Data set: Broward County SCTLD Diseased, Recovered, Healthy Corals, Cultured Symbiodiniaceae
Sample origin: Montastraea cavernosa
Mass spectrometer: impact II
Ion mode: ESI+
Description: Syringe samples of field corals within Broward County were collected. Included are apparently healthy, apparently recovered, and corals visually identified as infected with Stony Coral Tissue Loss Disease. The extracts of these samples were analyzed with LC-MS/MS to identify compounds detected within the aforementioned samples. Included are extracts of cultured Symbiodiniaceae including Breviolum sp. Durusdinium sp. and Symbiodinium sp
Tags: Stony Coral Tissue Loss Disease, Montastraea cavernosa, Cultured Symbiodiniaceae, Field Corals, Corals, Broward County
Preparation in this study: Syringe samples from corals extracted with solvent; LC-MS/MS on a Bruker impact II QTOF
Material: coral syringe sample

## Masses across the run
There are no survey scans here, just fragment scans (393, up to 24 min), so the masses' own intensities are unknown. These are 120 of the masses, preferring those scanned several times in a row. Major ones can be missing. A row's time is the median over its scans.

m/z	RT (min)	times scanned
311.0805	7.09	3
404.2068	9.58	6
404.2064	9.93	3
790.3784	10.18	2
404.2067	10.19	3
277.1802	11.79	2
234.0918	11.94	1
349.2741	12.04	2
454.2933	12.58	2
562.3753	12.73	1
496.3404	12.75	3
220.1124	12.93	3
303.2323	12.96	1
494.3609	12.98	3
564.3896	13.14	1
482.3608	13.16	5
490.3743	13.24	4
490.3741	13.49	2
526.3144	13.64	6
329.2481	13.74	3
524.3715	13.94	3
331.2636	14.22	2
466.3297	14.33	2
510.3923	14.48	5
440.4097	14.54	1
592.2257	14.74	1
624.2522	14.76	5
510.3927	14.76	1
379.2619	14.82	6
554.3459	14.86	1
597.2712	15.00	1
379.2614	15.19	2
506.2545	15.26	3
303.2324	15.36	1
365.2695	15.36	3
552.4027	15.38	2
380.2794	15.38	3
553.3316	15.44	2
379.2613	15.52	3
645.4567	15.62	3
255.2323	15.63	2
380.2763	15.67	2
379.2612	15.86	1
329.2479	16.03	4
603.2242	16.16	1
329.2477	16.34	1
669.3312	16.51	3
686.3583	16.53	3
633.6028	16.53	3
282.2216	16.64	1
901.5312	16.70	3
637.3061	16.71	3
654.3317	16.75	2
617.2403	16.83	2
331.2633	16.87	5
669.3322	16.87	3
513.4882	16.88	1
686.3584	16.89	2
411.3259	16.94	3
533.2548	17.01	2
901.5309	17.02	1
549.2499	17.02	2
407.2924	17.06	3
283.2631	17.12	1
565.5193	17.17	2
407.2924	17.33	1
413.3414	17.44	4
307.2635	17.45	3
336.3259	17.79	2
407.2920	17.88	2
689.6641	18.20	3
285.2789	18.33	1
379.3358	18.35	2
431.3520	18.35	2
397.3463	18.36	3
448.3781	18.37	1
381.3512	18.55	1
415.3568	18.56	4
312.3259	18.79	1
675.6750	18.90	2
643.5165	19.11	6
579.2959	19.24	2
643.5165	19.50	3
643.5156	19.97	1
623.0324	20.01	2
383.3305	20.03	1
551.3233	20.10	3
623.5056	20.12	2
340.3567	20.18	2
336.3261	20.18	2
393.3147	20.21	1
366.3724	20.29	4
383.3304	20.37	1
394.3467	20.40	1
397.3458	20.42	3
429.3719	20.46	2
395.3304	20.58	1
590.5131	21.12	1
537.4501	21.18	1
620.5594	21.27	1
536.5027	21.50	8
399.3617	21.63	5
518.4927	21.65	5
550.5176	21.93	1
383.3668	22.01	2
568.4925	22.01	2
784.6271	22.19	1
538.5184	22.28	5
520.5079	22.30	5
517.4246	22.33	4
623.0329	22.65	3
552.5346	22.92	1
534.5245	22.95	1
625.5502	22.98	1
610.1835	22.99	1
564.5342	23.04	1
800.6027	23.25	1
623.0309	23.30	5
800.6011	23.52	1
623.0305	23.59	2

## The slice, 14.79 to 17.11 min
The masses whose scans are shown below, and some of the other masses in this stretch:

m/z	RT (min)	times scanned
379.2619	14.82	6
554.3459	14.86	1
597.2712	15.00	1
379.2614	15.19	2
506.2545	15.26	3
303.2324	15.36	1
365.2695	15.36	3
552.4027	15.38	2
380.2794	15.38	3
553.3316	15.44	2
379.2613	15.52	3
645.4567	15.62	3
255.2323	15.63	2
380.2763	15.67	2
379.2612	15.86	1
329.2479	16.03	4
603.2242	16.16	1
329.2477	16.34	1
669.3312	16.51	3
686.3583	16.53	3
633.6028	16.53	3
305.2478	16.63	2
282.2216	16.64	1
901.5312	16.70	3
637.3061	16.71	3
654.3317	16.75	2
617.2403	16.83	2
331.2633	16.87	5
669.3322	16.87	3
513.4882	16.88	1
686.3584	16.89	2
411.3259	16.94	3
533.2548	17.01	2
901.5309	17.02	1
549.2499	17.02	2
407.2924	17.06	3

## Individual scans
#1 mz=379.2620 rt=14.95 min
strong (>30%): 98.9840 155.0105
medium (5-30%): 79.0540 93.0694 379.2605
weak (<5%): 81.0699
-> Best ion formula, uncertain: C19H40O5P+. Confidence 0.60.
Assigned peaks:
  379.2605 = C19H40O5P+ (precursor)
  155.0105 = C3H8O5P+
  98.9840 = H4O4P+
  93.0694 = C7H9+
  81.0699 = C6H9+
  79.0540 = C6H7+

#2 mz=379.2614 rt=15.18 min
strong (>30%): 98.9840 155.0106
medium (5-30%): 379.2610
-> Best ion formula, uncertain: C19H40O5P+. Confidence 0.60.
Assigned peaks:
  379.2610 = C19H40O5P+ (precursor)
  155.0106 = C3H8O5P+
  98.9840 = H4O4P+

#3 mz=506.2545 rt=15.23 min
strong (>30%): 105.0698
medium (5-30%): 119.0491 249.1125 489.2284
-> C30H36NO6+; most likely C30H32O6 as [M+NH4]+. No structure assigned. Confidence 0.88.
Chance of each structure for C30H32O6 [M+NH4]+:
  Cc1ccc(C2OCC(C3OC(c4ccc(C)cc4)OC4COC(c5ccc(C)cc5)OC43)O2)cc1, p=0.11
  none of these, p=0.89
Assigned peaks:
  489.2284 = C30H33O6+
  249.1125 = C14H17O4+
  119.0491 = C8H7O+
  105.0698 = C8H9+

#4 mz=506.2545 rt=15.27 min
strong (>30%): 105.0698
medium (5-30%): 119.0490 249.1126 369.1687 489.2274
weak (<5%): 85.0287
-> C30H36NO6+; most likely C30H32O6 as [M+NH4]+. No structure assigned. Confidence 0.88.
Chance of each structure for C30H32O6 [M+NH4]+:
  Cc1ccc(C2OCC(C3OC(c4ccc(C)cc4)OC4COC(c5ccc(C)cc5)OC43)O2)cc1, p=0.11
  none of these, p=0.89
Assigned peaks:
  489.2274 = C30H33O6+
  369.1687 = C22H25O5+
  249.1126 = C14H17O4+
  119.0490 = C8H7O+
  105.0698 = C8H9+
  85.0287 = C4H5O2+

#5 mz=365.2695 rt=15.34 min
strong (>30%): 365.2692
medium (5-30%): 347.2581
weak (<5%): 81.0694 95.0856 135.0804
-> C22H37O4+; most likely C22H36O4 as [M+H]+. No structure assigned. Confidence 0.73.
Assigned peaks:
  365.2692 = C22H37O4+ (precursor)
  347.2581 = C22H35O3+
  135.0804 = C9H11O+
  95.0856 = C7H11+
  81.0694 = C6H9+

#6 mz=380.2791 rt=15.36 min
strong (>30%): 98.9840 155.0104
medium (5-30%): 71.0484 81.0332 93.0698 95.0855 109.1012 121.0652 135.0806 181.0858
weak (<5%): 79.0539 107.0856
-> Best ion formula, uncertain: C22H38NO4+. This spectrum alone may not be enough to confirm it. Much of the strong signal is not assigned to this ion.

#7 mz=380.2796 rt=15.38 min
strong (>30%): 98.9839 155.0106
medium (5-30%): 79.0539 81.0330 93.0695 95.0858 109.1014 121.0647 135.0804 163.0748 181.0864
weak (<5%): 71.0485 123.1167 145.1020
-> Best ion formula, uncertain: C22H38NO4+. This spectrum alone may not be enough to confirm it. Much of the strong signal is not assigned to this ion.

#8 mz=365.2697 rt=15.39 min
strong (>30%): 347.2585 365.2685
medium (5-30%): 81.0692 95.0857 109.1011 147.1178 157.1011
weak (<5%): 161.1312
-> C22H37O4+; most likely C22H36O4 as [M+H]+. No structure assigned. A better scan would help confirm this. Confidence 0.79.
Chance of each structure for C22H36O4 [M+H]+:
  CCCCC(C)(O)CC=CC1C=CC(=O)C1CCCCCCC(=O)OC, p=0.14
  none of these, p=0.86
Assigned peaks:
  365.2685 = C22H37O4+ (precursor)
  347.2585 = C22H35O3+
  161.1312 = C12H17+
  157.1011 = C12H13+
  109.1011 = C8H13+
  95.0857 = C7H11+
  81.0692 = C6H9+

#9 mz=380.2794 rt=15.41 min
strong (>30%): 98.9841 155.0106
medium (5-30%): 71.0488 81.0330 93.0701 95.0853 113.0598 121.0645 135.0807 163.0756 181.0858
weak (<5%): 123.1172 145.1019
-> Best ion formula, uncertain: C22H38NO4+. This spectrum alone may not be enough to confirm it. Much of the strong signal is not assigned to this ion.

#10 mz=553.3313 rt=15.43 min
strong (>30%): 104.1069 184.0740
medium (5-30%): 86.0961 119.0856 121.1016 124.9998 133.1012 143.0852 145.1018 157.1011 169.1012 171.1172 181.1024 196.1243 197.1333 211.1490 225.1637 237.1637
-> Fragments with one fitting formula: 171.1172 C13H15+, 169.1012 C13H13+, 157.1011 C12H13+, 145.1018 C11H13+, 143.0852 C11H11+, 133.1012 C10H13+, 121.1016 C9H13+, 119.0856 C9H11+, 104.1069 C5H14NO+, 86.0961 C5H12N+. Formula: undetermined. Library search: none.

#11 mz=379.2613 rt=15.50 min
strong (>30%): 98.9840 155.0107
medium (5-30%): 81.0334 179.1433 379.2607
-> Best ion formula, uncertain: C19H40O5P+. Confidence 0.60.
Assigned peaks:
  379.2607 = C19H40O5P+ (precursor)
  179.1433 = C12H19O+
  155.0107 = C3H8O5P+
  98.9840 = H4O4P+
  81.0334 = C5H5O+

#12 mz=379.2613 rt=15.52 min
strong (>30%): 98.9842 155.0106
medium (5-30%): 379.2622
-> Best ion formula, uncertain: C19H40O5P+. Confidence 0.60.
Assigned peaks:
  379.2622 = C19H40O5P+ (precursor)
  155.0106 = C3H8O5P+
  98.9842 = H4O4P+

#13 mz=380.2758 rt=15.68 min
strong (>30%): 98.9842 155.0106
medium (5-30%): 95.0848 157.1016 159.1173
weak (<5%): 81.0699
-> Fragments with one fitting formula: 159.1173 C12H15+, 157.1016 C12H13+, 95.0848 C7H11+. Formula: undetermined. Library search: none.

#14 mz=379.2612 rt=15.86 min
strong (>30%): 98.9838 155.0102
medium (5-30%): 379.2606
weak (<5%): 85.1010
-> Best ion formula, uncertain: C19H40O5P+. Confidence 0.60.
Assigned peaks:
  379.2606 = C19H40O5P+ (precursor)
  155.0102 = C3H8O5P+
  98.9838 = H4O4P+
  85.1010 = C6H13+

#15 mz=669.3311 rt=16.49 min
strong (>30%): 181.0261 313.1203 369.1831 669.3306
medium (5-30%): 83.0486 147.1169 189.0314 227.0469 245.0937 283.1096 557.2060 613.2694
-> C34H55O9P2+; most likely C34H54O9P2 as [M+H]+. No structure assigned. A better scan would help confirm this. Confidence 0.79.
Chance of each structure for C34H54O9P2 [M+H]+:
  COP(=O)(OCC1(CO)COP(=O)(Oc2ccc(C(C)(C)C)cc2C(C)(C)C)OC1)Oc1ccc(C(C)(C)C)cc1C(C)(C)C (in silico), p=0.15
  none of these, p=0.85
Assigned peaks:
  669.3306 = C34H55O9P2+ (precursor)
  613.2694 = C30H47O9P2+
  557.2060 = C26H39O9P2+
  369.1831 = C19H30O5P+
  245.0937 = C11H18O4P+
  227.0469 = C10H12O4P+
  189.0314 = C7H10O4P+
  181.0261 = C5H10O5P+
  147.1169 = C11H15+
  83.0486 = C5H7O+

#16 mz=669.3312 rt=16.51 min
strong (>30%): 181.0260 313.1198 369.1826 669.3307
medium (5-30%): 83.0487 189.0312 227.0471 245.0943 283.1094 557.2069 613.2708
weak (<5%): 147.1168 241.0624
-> C34H55O9P2+; most likely C34H54O9P2 as [M+H]+. No structure assigned. A better scan would help confirm this. Confidence 0.79.
Chance of each structure for C34H54O9P2 [M+H]+:
  COP(=O)(OCC1(CO)COP(=O)(Oc2ccc(C(C)(C)C)cc2C(C)(C)C)OC1)Oc1ccc(C(C)(C)C)cc1C(C)(C)C (in silico), p=0.15
  none of these, p=0.85
Assigned peaks:
  669.3307 = C34H55O9P2+ (precursor)
  613.2708 = C30H47O9P2+
  557.2069 = C26H39O9P2+
  369.1826 = C19H30O5P+
  241.0624 = C11H14O4P+
  227.0471 = C10H12O4P+
  189.0312 = C7H10O4P+
  181.0260 = C5H10O5P+
  147.1168 = C11H15+
  83.0487 = C5H7O+

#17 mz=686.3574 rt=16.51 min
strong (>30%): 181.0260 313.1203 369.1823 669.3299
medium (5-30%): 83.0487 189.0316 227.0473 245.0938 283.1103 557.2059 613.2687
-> Appears at about the same time as scan 15, and together they fit one molecule, C34H54O9P2, as [M+H]+ there and [M+NH4]+ here. That would make the ion C34H58NO9P2+.
Assigned peaks:
  669.3299 = C34H55O9P2+
  613.2687 = C30H47O9P2+
  557.2059 = C26H39O9P2+
  245.0938 = C11H18O4P+
  189.0316 = C7H10O4P+
  181.0260 = C5H10O5P+
  83.0487 = C5H7O+

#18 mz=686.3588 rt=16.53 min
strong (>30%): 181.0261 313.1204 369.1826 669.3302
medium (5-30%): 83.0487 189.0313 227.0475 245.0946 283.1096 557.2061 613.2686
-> Appears at about the same time as scan 15, and the two masses fit one molecule, C34H54O9P2, as [M+H]+ there and [M+NH4]+ here. So this ion is probably C34H58NO9P2+.
Assigned peaks:
  669.3302 = C34H55O9P2+
  613.2686 = C30H47O9P2+
  557.2061 = C26H39O9P2+
  189.0313 = C7H10O4P+
  181.0261 = C5H10O5P+
  83.0487 = C5H7O+

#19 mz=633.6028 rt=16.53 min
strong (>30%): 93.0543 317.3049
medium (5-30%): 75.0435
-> Tentatively the lipid MG O-16:0 (C19H40O3, [2M+H]+). Another ion of the same compound would help confirm this. Confidence 0.66.
Assigned peaks:
  317.3049 = C19H41O3+
  93.0543 = C3H9O3+
  75.0435 = C3H7O2+

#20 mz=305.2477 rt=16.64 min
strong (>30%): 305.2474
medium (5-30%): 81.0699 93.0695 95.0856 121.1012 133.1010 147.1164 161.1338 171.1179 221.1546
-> Tentatively the lipid FA 20:4 (C20H32O2, [M+H]+). Confidence 0.54.
Assigned peaks:
  305.2474 = C20H33O2+ (precursor)
  221.1546 = C14H21O2+
  147.1164 = C11H15+
  133.1010 = C10H13+
  121.1012 = C9H13+
  95.0856 = C7H11+
  93.0695 = C7H9+
  81.0699 = C6H9+

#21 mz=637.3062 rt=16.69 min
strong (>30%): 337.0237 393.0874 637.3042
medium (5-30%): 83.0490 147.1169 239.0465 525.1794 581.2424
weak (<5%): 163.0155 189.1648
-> [M+H]+ of C33H50O8P2; best candidate, uncertain: CC(C)(C)c1ccc(OP2(=O)OCC3(CO2)COP(=O)(Oc2ccc(C(C)(C)C)cc2C(C)(C)C)OC3)c(C(C)(C)C)c1. Confidence 0.63.
Chance of each structure for C33H50O8P2 [M+H]+:
  CC(C)(C)c1ccc(OP2(=O)OCC3(CO2)COP(=O)(Oc2ccc(C(C)(C)C)cc2C(C)(C)C)OC3)c(C(C)(C)C)c1, p=0.63
  none of these, p=0.37
Assigned peaks:
  637.3042 = C33H51O8P2+ (precursor)
  581.2424 = C29H43O8P2+
  525.1794 = C25H35O8P2+
  393.0874 = C15H23O8P2+
  239.0465 = C11H12O4P+
  163.0155 = C5H8O4P+
  147.1169 = C11H15+
  83.0490 = C5H7O+

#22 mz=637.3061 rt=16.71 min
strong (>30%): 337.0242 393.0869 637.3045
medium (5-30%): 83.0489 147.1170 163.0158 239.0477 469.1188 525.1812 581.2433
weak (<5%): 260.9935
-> Best ion formula, uncertain: C33H51O8P2+. Confidence 0.77.
Assigned peaks:
  637.3045 = C33H51O8P2+ (precursor)
  581.2433 = C29H43O8P2+
  525.1812 = C25H35O8P2+
  469.1188 = C21H27O8P2+
  393.0869 = C15H23O8P2+
  163.0158 = C5H8O4P+
  147.1170 = C11H15+
  83.0489 = C5H7O+

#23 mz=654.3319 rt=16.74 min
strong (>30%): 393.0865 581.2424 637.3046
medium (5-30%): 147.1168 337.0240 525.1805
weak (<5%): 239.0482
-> Elutes with scan 21, and together they fit one molecule, C33H50O8P2, as [M+H]+ there and [M+NH4]+ here. [M+NH4]+ of C33H50O8P2; best candidate, uncertain: CC(C)(C)c1ccc(OP2(=O)OCC3(CO2)COP(=O)(Oc2ccc(C(C)(C)C)cc2C(C)(C)C)OC3)c(C(C)(C)C)c1. Confidence 0.62.
Chance of each structure for C33H50O8P2 [M+NH4]+:
  CC(C)(C)c1ccc(OP2(=O)OCC3(CO2)COP(=O)(Oc2ccc(C(C)(C)C)cc2C(C)(C)C)OC3)c(C(C)(C)C)c1, p=0.62
  none of these, p=0.38
Assigned peaks:
  637.3046 = C33H51O8P2+
  581.2424 = C29H43O8P2+
  525.1805 = C25H35O8P2+
  393.0865 = C15H23O8P2+
  147.1168 = C11H15+

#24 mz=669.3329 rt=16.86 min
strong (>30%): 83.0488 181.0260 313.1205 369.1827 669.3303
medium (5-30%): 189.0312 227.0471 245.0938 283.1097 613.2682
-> C34H55O9P2+; most likely C34H54O9P2 as [M+H]+. No structure assigned. Confidence 0.82.
Chance of each structure for C34H54O9P2 [M+H]+:
  COP(=O)(OCC1(CO)COP(=O)(Oc2ccc(C(C)(C)C)cc2C(C)(C)C)OC1)Oc1ccc(C(C)(C)C)cc1C(C)(C)C (in silico), p=0.19
  none of these, p=0.81
Assigned peaks:
  669.3303 = C34H55O9P2+ (precursor)
  613.2682 = C30H47O9P2+
  369.1827 = C19H30O5P+
  245.0938 = C11H18O4P+
  227.0471 = C10H12O4P+
  189.0312 = C7H10O4P+
  181.0260 = C5H10O5P+
  83.0488 = C5H7O+

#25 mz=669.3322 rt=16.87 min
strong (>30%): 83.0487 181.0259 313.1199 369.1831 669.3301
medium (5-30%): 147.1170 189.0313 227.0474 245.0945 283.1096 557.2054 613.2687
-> C34H55O9P2+; most likely C34H54O9P2 as [M+H]+. No structure assigned. Confidence 0.83.
Chance of each structure for C34H54O9P2 [M+H]+:
  COP(=O)(OCC1(CO)COP(=O)(Oc2ccc(C(C)(C)C)cc2C(C)(C)C)OC1)Oc1ccc(C(C)(C)C)cc1C(C)(C)C (in silico), p=0.19
  none of these, p=0.81
Assigned peaks:
  669.3301 = C34H55O9P2+ (precursor)
  613.2687 = C30H47O9P2+
  557.2054 = C26H39O9P2+
  369.1831 = C19H30O5P+
  189.0313 = C7H10O4P+
  181.0259 = C5H10O5P+
  147.1170 = C11H15+
  83.0487 = C5H7O+

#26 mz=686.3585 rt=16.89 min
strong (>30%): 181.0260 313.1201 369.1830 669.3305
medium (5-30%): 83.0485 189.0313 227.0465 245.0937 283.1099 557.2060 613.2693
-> Appears at about the same time as scan 24, and the two masses fit one molecule, C34H54O9P2, as [M+H]+ there and [M+NH4]+ here. The ion is then C34H58NO9P2+.
Assigned peaks:
  669.3305 = C34H55O9P2+
  613.2693 = C30H47O9P2+
  557.2060 = C26H39O9P2+
  245.0937 = C11H18O4P+
  227.0465 = C10H12O4P+
  189.0313 = C7H10O4P+
  181.0260 = C5H10O5P+
  83.0485 = C5H7O+

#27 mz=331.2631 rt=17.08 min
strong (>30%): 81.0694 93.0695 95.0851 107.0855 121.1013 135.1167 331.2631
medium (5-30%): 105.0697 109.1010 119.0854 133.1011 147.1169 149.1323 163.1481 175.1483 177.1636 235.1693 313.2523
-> Tentatively the lipid FA 22:4;O (C22H36O3, [M+H-H2O]+). Confidence 0.80.
Assigned peaks:
  331.2631 = C22H35O2+ (precursor)
  313.2523 = C22H33O+
  235.1693 = C15H23O2+
  177.1636 = C13H21+
  175.1483 = C13H19+
  163.1481 = C12H19+
  149.1323 = C11H17+
  147.1169 = C11H15+
  135.1167 = C10H15+
  133.1011 = C10H13+
  121.1013 = C9H13+
  119.0854 = C9H11+
  109.1010 = C8H13+
  107.0855 = C8H11+
  105.0697 = C8H9+
  95.0851 = C7H11+
  93.0695 = C7H9+
  81.0694 = C6H9+

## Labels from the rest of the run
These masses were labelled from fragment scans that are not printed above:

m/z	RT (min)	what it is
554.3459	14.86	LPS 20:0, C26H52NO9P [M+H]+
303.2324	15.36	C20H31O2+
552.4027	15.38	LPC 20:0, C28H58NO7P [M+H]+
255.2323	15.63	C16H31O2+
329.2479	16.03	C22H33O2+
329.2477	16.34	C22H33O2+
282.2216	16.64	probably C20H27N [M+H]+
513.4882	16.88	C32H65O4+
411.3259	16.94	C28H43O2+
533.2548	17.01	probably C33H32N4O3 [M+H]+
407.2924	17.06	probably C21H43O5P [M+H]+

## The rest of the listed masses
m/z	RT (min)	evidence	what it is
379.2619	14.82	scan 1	tentatively C19H40O5P+
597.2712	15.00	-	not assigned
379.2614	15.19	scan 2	tentatively C19H40O5P+
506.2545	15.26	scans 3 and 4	probably C30H32O6 [M+NH4]+
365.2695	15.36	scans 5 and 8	probably C22H36O4 [M+H]+
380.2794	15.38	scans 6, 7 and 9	tentatively C22H38NO4+ (the spectrum may be mixed)
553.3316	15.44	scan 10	not assigned
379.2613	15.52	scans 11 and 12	tentatively C19H40O5P+
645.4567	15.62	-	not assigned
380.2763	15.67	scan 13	not assigned
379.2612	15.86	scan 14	tentatively C19H40O5P+
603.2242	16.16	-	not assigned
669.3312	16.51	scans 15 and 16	probably C34H54O9P2 [M+H]+
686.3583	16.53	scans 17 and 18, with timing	probably [M+NH4]+ of the molecule that gives 669.3312 (C34H54O9P2)
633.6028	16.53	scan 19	tentatively MG O-16:0, C19H40O3 [2M+H]+
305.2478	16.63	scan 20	tentatively FA 20:4, C20H32O2 [M+H]+
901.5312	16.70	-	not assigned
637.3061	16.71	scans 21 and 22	tentatively CC(C)(C)c1ccc(OP2(=O)OCC3(CO2)COP(=O)(Oc2ccc(C(C)(C)C)cc2C(C)(C)C)OC3)c(C(C)(C)C)c1, C33H50O8P2 [M+H]+, usually a lab contaminant
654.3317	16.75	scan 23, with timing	probably [M+NH4]+ of the molecule that gives 637.3061 (C33H50O8P2), usually a lab contaminant
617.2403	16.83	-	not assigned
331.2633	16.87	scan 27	tentatively FA 22:4;O, C22H36O3 [M+H-H2O]+
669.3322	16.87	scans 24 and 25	probably C34H54O9P2 [M+H]+
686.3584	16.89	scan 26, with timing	probably [M+NH4]+ of the molecule that gives 669.3322 (C34H54O9P2)
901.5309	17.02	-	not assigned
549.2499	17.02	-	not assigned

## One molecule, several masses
- At 16.51 min, 2 masses probably come from one molecule, C34H54O9P2: 669.3312 [M+H]+ and 686.3583 [M+NH4]+.
- At 16.71 min, 2 masses probably come from one molecule, tentatively CC(C)(C)c1ccc(OP2(=O)OCC3(CO2)COP(=O)(Oc2ccc(C(C)(C)C)cc2C(C)(C)C)OC3)c(C(C)(C)C)c1 (C33H50O8P2), usually a lab contaminant: 637.3061 [M+H]+ and 654.3317 [M+NH4]+.
- At 16.87 min, 2 masses probably come from one molecule, C34H54O9P2: 669.3322 [M+H]+ and 686.3584 [M+NH4]+.